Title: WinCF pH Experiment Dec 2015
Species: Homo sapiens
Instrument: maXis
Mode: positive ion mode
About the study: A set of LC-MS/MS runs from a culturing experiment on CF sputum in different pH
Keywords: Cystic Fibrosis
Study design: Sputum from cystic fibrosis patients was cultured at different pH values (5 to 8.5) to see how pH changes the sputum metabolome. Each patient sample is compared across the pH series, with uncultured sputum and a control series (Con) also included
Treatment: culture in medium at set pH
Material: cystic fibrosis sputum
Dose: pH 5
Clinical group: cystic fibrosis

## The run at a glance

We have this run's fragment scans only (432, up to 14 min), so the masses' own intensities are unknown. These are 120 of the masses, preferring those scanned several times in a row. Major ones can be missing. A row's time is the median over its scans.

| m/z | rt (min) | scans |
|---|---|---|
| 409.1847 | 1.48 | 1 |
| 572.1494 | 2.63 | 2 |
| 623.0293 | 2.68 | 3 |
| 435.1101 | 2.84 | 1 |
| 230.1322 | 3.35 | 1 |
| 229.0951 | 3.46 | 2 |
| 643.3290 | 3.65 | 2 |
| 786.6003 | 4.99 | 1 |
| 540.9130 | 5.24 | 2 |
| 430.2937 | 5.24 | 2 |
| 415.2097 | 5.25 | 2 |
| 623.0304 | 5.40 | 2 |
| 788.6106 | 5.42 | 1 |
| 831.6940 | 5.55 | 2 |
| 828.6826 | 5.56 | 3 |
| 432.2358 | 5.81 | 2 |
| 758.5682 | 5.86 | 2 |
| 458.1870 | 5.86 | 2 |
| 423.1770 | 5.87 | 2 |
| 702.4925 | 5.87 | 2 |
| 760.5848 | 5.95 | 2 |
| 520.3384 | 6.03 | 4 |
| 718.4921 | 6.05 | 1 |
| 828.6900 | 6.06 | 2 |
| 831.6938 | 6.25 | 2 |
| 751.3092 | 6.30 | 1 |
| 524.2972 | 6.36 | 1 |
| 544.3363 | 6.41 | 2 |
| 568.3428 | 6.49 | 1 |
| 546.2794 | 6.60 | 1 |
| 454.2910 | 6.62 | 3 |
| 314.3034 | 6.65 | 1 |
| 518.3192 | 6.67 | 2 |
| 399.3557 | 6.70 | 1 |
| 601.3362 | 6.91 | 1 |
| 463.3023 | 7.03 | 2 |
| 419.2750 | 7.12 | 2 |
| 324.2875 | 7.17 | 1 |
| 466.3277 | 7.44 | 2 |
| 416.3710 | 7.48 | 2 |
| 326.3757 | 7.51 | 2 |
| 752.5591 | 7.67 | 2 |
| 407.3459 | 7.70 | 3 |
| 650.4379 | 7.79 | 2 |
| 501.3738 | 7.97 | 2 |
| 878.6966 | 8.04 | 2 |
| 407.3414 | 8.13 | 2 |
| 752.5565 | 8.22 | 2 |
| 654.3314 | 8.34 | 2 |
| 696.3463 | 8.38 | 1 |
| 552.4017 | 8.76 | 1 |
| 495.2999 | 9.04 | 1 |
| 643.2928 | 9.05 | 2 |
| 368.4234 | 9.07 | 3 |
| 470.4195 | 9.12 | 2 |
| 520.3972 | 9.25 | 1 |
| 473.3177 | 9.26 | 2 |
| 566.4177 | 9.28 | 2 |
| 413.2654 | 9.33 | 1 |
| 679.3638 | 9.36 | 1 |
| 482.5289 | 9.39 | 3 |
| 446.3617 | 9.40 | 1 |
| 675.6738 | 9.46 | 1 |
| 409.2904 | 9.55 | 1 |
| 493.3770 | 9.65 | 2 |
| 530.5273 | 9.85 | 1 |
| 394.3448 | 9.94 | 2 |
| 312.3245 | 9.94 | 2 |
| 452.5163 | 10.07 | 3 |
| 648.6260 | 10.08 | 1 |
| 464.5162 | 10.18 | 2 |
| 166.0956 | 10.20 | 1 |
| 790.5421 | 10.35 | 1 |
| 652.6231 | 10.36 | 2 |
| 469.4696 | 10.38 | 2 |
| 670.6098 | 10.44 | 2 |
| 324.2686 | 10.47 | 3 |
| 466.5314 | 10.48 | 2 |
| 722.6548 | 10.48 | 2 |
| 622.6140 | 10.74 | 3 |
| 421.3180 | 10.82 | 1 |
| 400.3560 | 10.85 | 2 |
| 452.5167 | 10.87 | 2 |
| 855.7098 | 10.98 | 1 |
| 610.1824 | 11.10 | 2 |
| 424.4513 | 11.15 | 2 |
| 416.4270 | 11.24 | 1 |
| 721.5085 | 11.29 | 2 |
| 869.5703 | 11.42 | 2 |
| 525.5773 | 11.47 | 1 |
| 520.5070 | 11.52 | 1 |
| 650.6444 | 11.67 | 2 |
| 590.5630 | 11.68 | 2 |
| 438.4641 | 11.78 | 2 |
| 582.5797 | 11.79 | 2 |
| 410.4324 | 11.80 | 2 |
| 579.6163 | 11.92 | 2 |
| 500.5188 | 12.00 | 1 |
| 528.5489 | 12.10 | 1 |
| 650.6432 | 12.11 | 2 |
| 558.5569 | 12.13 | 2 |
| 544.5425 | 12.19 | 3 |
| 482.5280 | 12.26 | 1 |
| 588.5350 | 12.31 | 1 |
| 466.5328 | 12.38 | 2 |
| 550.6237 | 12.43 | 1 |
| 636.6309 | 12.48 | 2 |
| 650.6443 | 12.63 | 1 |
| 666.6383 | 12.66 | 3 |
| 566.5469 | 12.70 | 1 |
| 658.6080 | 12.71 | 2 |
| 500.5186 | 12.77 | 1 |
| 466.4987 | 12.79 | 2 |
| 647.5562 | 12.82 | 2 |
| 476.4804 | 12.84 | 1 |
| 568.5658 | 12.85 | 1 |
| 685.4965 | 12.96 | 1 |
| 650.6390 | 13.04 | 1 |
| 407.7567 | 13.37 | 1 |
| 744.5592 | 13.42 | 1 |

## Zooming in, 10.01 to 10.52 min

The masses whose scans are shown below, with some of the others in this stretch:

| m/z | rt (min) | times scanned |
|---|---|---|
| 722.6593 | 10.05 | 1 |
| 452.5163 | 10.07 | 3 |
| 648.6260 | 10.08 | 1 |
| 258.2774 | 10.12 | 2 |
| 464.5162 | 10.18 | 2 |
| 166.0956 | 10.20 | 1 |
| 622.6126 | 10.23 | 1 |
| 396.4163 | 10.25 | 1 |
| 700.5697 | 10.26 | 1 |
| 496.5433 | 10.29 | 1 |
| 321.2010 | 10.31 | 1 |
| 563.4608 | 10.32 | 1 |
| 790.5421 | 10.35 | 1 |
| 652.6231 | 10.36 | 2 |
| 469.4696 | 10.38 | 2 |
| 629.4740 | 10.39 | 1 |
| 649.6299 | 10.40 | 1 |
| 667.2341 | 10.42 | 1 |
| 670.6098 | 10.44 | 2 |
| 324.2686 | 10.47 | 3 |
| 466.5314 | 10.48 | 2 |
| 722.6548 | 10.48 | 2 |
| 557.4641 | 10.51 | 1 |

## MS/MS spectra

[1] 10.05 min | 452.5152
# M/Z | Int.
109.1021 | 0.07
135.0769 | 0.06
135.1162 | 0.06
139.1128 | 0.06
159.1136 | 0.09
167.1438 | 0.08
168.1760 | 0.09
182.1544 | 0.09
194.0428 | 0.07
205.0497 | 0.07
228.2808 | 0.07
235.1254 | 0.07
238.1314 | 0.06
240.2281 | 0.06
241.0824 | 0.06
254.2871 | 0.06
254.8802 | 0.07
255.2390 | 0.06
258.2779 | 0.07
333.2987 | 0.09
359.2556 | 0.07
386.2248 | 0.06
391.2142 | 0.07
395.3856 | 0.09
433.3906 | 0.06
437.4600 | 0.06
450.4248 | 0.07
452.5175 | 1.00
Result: Ion formula probably C31H66N+. A better scan would help confirm this.

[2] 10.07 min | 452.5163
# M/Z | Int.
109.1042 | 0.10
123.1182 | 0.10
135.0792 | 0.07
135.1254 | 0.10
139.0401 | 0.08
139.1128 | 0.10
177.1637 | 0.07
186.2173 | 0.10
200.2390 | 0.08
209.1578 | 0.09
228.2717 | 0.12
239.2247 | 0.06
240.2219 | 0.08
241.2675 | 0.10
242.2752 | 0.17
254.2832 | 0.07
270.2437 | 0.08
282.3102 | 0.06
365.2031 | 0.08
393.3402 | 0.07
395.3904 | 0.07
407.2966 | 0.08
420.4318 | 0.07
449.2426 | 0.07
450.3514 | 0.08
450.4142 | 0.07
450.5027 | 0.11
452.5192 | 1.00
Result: Ion formula probably C31H66N+.

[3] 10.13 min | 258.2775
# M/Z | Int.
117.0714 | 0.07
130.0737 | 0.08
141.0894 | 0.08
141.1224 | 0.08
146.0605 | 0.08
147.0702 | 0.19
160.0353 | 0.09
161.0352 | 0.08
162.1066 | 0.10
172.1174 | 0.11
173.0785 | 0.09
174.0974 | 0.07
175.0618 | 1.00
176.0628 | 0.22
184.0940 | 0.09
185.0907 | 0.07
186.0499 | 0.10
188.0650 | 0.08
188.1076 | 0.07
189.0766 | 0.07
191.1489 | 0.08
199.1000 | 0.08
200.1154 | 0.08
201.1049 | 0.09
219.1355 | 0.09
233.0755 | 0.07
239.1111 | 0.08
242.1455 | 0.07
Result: Ion formula probably C16H36NO+. Some main peaks are unassigned, so the spectrum may be mixed.

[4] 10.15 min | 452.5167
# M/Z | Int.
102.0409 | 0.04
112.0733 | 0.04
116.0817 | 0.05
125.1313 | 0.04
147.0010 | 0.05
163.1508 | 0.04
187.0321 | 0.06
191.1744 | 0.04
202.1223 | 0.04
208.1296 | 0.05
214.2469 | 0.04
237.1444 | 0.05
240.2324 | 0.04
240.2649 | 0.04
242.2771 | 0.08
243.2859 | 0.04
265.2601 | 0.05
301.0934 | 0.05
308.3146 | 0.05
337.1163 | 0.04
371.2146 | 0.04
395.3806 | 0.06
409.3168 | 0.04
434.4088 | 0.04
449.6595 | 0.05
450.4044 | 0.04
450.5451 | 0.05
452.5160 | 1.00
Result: Ion formula probably C31H66N+. A better scan would help confirm this.

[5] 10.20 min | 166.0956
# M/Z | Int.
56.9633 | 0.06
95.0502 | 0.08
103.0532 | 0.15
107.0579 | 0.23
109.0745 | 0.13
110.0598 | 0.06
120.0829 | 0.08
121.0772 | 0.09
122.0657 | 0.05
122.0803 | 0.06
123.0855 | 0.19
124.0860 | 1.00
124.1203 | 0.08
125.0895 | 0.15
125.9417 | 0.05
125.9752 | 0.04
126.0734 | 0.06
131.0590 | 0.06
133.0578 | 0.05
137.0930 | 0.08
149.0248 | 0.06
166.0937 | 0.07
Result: Likely formula C8H11N3O ([M+H]+, ion C8H12N3O+). A better scan would help confirm this. (p = 0.85).
Candidates for C8H11N3O [M+H]+, with the chance of each:
- N-(4,6-dimethylpyrimidin-2-yl)acetamide, CC(=O)Nc1nc(C)cc(C)n1 (0.15)
- other (0.85)
Annotated peaks:
- 109.0745: C6H9N2+
- 110.0598: C6H8NO+
- 124.0860: C6H10N3+
- 131.0590: C8H7N2+

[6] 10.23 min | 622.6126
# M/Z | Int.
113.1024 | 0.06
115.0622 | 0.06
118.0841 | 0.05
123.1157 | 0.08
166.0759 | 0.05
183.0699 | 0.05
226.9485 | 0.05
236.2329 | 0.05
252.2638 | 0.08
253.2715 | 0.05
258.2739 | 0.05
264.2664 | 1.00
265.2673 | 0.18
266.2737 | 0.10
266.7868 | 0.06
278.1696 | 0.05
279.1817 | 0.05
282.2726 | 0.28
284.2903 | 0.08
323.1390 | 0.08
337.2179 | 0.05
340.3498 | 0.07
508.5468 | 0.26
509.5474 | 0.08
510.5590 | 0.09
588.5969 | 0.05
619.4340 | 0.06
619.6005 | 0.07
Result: Likely the lipid Cer 40:1;O2 (C40H79NO3, [M+H]+). (p = 0.75).
Annotated peaks:
- 123.1157: C9H15+
- 264.2664: C18H34N+
- 508.5468: C34H70NO+
- 510.5590: C34H72NO+

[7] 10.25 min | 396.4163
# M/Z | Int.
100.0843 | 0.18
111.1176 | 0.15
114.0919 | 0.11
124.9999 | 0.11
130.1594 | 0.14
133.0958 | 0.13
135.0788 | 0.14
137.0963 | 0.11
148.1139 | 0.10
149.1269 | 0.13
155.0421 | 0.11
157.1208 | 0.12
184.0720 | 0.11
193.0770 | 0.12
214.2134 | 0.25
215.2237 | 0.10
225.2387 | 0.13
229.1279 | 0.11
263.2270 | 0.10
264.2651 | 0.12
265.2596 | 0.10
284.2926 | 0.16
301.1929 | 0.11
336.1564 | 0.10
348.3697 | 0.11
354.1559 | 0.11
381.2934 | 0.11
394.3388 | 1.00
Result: Ion formula probably C26H54NO+. A better scan would help confirm this. Some main peaks are unassigned, so the spectrum may be mixed.

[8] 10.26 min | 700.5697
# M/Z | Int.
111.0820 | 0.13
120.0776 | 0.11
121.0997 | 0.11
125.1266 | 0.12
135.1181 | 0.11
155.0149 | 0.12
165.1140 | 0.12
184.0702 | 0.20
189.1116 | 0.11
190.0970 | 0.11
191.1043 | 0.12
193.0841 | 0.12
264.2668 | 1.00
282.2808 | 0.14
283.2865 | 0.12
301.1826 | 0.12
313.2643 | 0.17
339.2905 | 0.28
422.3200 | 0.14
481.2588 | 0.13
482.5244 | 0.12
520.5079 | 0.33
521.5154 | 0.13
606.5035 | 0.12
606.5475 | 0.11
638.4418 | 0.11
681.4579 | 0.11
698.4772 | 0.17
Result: The fragments point to hexosylceramide: HexCer 18:1;O2/16:0, C40H77NO8, [M+H]+.
Annotated peaks:
- 121.0997: C9H13+
- 165.1140: C10H15NO+•
- 189.1116: C9H17O4+
- 190.0970: C12H14O2+•
- 193.0841: C11H13O3+
- 264.2668: C18H34N+
- 482.5244: C32H68NO+
- 520.5079: C34H66NO2+
- 606.5475: C38H72NO4+

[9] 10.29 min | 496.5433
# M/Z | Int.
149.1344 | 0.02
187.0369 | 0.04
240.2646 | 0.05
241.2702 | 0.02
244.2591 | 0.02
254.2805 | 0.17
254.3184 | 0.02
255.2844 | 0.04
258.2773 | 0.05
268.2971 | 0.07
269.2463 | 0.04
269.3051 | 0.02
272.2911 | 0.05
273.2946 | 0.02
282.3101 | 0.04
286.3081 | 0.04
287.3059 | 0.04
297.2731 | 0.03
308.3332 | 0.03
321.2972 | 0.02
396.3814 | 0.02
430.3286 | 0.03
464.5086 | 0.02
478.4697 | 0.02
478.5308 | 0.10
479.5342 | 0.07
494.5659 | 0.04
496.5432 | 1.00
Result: Ion formula probably C33H70NO+.

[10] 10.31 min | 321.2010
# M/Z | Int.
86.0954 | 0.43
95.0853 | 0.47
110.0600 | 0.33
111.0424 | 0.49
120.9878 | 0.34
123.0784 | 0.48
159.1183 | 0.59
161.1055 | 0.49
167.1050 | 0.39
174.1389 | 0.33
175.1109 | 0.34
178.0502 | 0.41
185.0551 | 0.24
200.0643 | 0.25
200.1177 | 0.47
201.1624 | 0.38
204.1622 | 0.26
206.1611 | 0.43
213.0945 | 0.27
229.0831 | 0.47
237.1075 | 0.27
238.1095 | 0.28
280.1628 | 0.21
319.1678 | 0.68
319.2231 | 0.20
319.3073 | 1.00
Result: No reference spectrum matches. No formula scored well. Small ions: 95.0853 C7H11+, 86.0954 C5H12N+.

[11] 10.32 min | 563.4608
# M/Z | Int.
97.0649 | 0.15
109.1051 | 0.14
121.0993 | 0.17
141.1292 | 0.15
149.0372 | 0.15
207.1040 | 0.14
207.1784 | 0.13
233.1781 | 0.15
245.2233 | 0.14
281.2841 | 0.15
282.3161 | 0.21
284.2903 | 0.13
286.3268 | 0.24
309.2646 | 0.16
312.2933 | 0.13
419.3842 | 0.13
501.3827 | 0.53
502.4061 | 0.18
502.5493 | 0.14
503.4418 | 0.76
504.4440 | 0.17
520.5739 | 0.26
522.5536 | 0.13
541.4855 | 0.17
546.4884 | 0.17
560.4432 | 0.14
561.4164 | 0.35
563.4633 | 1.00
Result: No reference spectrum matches. No formula scored well. Neutral losses: C2H4O2 to 503.4418. Small ions: 97.0649 C6H9O+.

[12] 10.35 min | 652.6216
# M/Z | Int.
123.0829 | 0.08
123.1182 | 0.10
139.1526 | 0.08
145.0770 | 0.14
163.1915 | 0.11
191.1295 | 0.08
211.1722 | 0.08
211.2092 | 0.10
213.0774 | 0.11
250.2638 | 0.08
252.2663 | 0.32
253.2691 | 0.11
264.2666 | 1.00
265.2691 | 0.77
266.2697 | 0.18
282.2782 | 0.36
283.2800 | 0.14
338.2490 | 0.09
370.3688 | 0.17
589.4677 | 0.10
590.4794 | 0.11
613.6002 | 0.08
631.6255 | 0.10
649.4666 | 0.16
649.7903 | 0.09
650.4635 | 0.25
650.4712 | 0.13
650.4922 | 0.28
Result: Likely the lipid Cer 41:1;O3 (C41H81NO4, [M+H]+). Some main peaks are unassigned, so the spectrum may be mixed.

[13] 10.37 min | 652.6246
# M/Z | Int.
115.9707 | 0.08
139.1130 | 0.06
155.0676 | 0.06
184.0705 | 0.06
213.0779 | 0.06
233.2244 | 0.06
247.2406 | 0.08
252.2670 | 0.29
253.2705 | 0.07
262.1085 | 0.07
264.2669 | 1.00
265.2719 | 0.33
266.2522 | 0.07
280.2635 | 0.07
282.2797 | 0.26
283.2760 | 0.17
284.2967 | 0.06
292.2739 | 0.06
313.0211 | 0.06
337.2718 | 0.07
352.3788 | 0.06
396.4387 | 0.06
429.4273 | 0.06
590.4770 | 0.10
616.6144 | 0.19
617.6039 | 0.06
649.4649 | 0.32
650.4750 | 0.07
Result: Likely the lipid Cer 41:1;O3 (C41H81NO4, [M+H]+). A better scan would help confirm this. (p = 0.70).
Annotated peaks:
- 233.2244: C17H29+
- 247.2406: C18H31+
- 252.2670: C17H34N+
- 264.2669: C18H34N+
- 280.2635: C18H34NO+
- 282.2797: C18H36NO+
- 337.2718: C21H37O3+
- 429.4273: C27H57O3+

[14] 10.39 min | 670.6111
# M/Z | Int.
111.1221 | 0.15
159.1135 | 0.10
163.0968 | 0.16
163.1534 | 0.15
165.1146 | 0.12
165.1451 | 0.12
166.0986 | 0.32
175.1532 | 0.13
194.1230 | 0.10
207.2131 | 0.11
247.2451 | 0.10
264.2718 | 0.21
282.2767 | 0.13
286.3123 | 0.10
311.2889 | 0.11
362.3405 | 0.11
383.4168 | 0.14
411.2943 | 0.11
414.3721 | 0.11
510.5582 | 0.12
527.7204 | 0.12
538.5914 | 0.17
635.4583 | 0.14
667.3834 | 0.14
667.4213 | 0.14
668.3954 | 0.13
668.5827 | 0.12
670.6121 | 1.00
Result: Ion formula probably C42H81NNaO3+. This ion alone may not settle the call. Some main peaks are unassigned, so the spectrum may be mixed.

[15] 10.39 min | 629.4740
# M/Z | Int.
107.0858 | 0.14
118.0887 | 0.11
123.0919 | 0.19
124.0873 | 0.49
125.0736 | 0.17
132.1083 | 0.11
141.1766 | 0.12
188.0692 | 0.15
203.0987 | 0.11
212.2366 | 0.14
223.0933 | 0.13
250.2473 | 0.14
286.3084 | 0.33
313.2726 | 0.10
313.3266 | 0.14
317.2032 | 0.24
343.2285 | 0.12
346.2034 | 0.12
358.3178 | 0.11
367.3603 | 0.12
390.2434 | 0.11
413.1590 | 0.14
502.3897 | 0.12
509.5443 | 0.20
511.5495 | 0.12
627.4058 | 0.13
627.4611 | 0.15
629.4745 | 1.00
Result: Ion formula probably C37H66NaO6+. This spectrum alone may not be enough to confirm it. Some main peaks are unassigned, so the spectrum may be mixed.

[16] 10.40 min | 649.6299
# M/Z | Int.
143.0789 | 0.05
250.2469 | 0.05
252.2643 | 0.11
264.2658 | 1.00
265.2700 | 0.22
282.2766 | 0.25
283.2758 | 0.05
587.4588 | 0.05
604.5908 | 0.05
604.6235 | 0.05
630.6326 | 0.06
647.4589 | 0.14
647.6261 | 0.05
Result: A weak lead: Cer 42:2;O2, C42H81NO3, [M+H]+. The selected precursor is its M+1 isotope peak. (p = 0.52)

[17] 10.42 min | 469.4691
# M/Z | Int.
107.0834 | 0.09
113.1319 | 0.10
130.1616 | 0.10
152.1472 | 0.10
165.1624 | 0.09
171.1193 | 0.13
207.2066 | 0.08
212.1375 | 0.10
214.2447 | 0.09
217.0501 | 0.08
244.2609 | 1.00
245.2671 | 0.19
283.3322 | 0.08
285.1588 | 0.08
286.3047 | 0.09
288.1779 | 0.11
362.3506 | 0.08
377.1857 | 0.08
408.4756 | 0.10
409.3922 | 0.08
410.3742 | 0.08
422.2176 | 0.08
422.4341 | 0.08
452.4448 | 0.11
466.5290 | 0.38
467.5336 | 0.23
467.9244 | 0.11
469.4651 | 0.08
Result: Ion formula probably C29H61N2O2+.

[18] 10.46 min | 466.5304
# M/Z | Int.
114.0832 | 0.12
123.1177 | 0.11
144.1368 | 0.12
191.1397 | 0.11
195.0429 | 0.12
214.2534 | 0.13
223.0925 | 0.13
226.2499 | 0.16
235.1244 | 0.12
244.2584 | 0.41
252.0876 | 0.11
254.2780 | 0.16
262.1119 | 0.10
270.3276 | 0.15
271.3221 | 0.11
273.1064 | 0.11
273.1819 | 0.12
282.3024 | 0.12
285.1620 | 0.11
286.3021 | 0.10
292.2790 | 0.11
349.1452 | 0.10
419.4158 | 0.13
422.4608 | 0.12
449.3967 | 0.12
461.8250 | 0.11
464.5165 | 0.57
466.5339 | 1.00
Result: Ion formula probably C32H68N+. A better scan would help confirm this. Some main peaks are unassigned, so the spectrum may be mixed.

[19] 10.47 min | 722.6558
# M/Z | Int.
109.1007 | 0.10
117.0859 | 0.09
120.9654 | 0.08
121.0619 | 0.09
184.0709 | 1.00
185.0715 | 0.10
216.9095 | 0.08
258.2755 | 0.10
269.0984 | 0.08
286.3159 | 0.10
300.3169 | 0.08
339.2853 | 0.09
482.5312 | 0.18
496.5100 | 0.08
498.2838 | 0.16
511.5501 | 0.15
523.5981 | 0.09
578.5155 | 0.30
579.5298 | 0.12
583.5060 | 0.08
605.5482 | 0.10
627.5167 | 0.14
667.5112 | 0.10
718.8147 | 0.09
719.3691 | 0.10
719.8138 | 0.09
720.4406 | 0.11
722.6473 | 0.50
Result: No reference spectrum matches. No formula scored well. Small ions: 109.1007 C8H13+.

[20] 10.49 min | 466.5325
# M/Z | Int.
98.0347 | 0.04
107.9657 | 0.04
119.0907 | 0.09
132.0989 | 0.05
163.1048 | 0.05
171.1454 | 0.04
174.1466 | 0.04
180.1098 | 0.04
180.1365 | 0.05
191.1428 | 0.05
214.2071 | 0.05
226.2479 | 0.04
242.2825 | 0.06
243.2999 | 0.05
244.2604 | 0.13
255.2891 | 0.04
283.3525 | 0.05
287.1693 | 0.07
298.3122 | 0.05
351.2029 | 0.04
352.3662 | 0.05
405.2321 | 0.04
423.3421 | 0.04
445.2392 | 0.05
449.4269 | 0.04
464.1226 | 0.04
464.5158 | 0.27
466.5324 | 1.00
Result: Ion formula probably C32H68N+.

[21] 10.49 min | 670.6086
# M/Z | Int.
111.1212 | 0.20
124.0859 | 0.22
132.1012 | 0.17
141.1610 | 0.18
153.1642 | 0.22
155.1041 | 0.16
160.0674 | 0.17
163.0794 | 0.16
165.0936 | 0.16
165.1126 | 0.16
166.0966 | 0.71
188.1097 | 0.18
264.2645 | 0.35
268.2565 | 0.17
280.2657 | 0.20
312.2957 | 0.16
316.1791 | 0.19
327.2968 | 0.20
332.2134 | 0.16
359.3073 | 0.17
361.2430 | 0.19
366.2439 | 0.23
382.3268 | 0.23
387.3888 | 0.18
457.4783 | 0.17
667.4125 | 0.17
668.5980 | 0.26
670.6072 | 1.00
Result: The ion is C42H81NNaO3+. This ion alone may not settle the call.

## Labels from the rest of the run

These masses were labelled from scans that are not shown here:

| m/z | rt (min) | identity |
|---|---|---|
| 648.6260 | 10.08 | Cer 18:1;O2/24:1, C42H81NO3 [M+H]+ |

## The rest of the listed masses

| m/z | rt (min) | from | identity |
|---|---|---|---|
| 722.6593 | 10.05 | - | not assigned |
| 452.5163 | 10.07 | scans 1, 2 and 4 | tentatively C31H66N+ |
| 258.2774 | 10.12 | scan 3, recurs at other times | tentatively C16H36NO+ (the spectrum may be mixed) (perhaps background, or a peak's tail) |
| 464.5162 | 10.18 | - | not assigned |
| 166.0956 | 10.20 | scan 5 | probably C8H11N3O [M+H]+ |
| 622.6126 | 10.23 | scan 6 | likely Cer 40:1;O2, C40H79NO3 [M+H]+ |
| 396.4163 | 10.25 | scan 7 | tentatively C26H54NO+ (the spectrum may be mixed) |
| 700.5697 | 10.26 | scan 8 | HexCer 18:1;O2/16:0, C40H77NO8 [M+H]+ |
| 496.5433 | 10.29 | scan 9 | tentatively C33H70NO+ |
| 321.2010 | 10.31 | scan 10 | not assigned |
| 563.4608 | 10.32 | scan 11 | not assigned |
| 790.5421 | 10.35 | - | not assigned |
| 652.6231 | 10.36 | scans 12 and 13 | likely Cer 41:1;O3, C41H81NO4 [M+H]+ (the spectrum may be mixed) |
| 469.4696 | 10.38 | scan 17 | tentatively C29H61N2O2+ |
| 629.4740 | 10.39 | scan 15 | tentatively C37H66NaO6+ (the spectrum may be mixed) |
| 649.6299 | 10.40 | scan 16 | perhaps an isotope peak of C42H82NO3+ |
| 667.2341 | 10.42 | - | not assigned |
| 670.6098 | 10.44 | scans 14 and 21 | tentatively C42H81NNaO3+ (the spectrum may be mixed) |
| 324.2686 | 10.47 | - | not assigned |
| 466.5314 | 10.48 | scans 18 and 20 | tentatively C32H68N+ (the spectrum may be mixed) |
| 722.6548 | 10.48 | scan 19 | not assigned |
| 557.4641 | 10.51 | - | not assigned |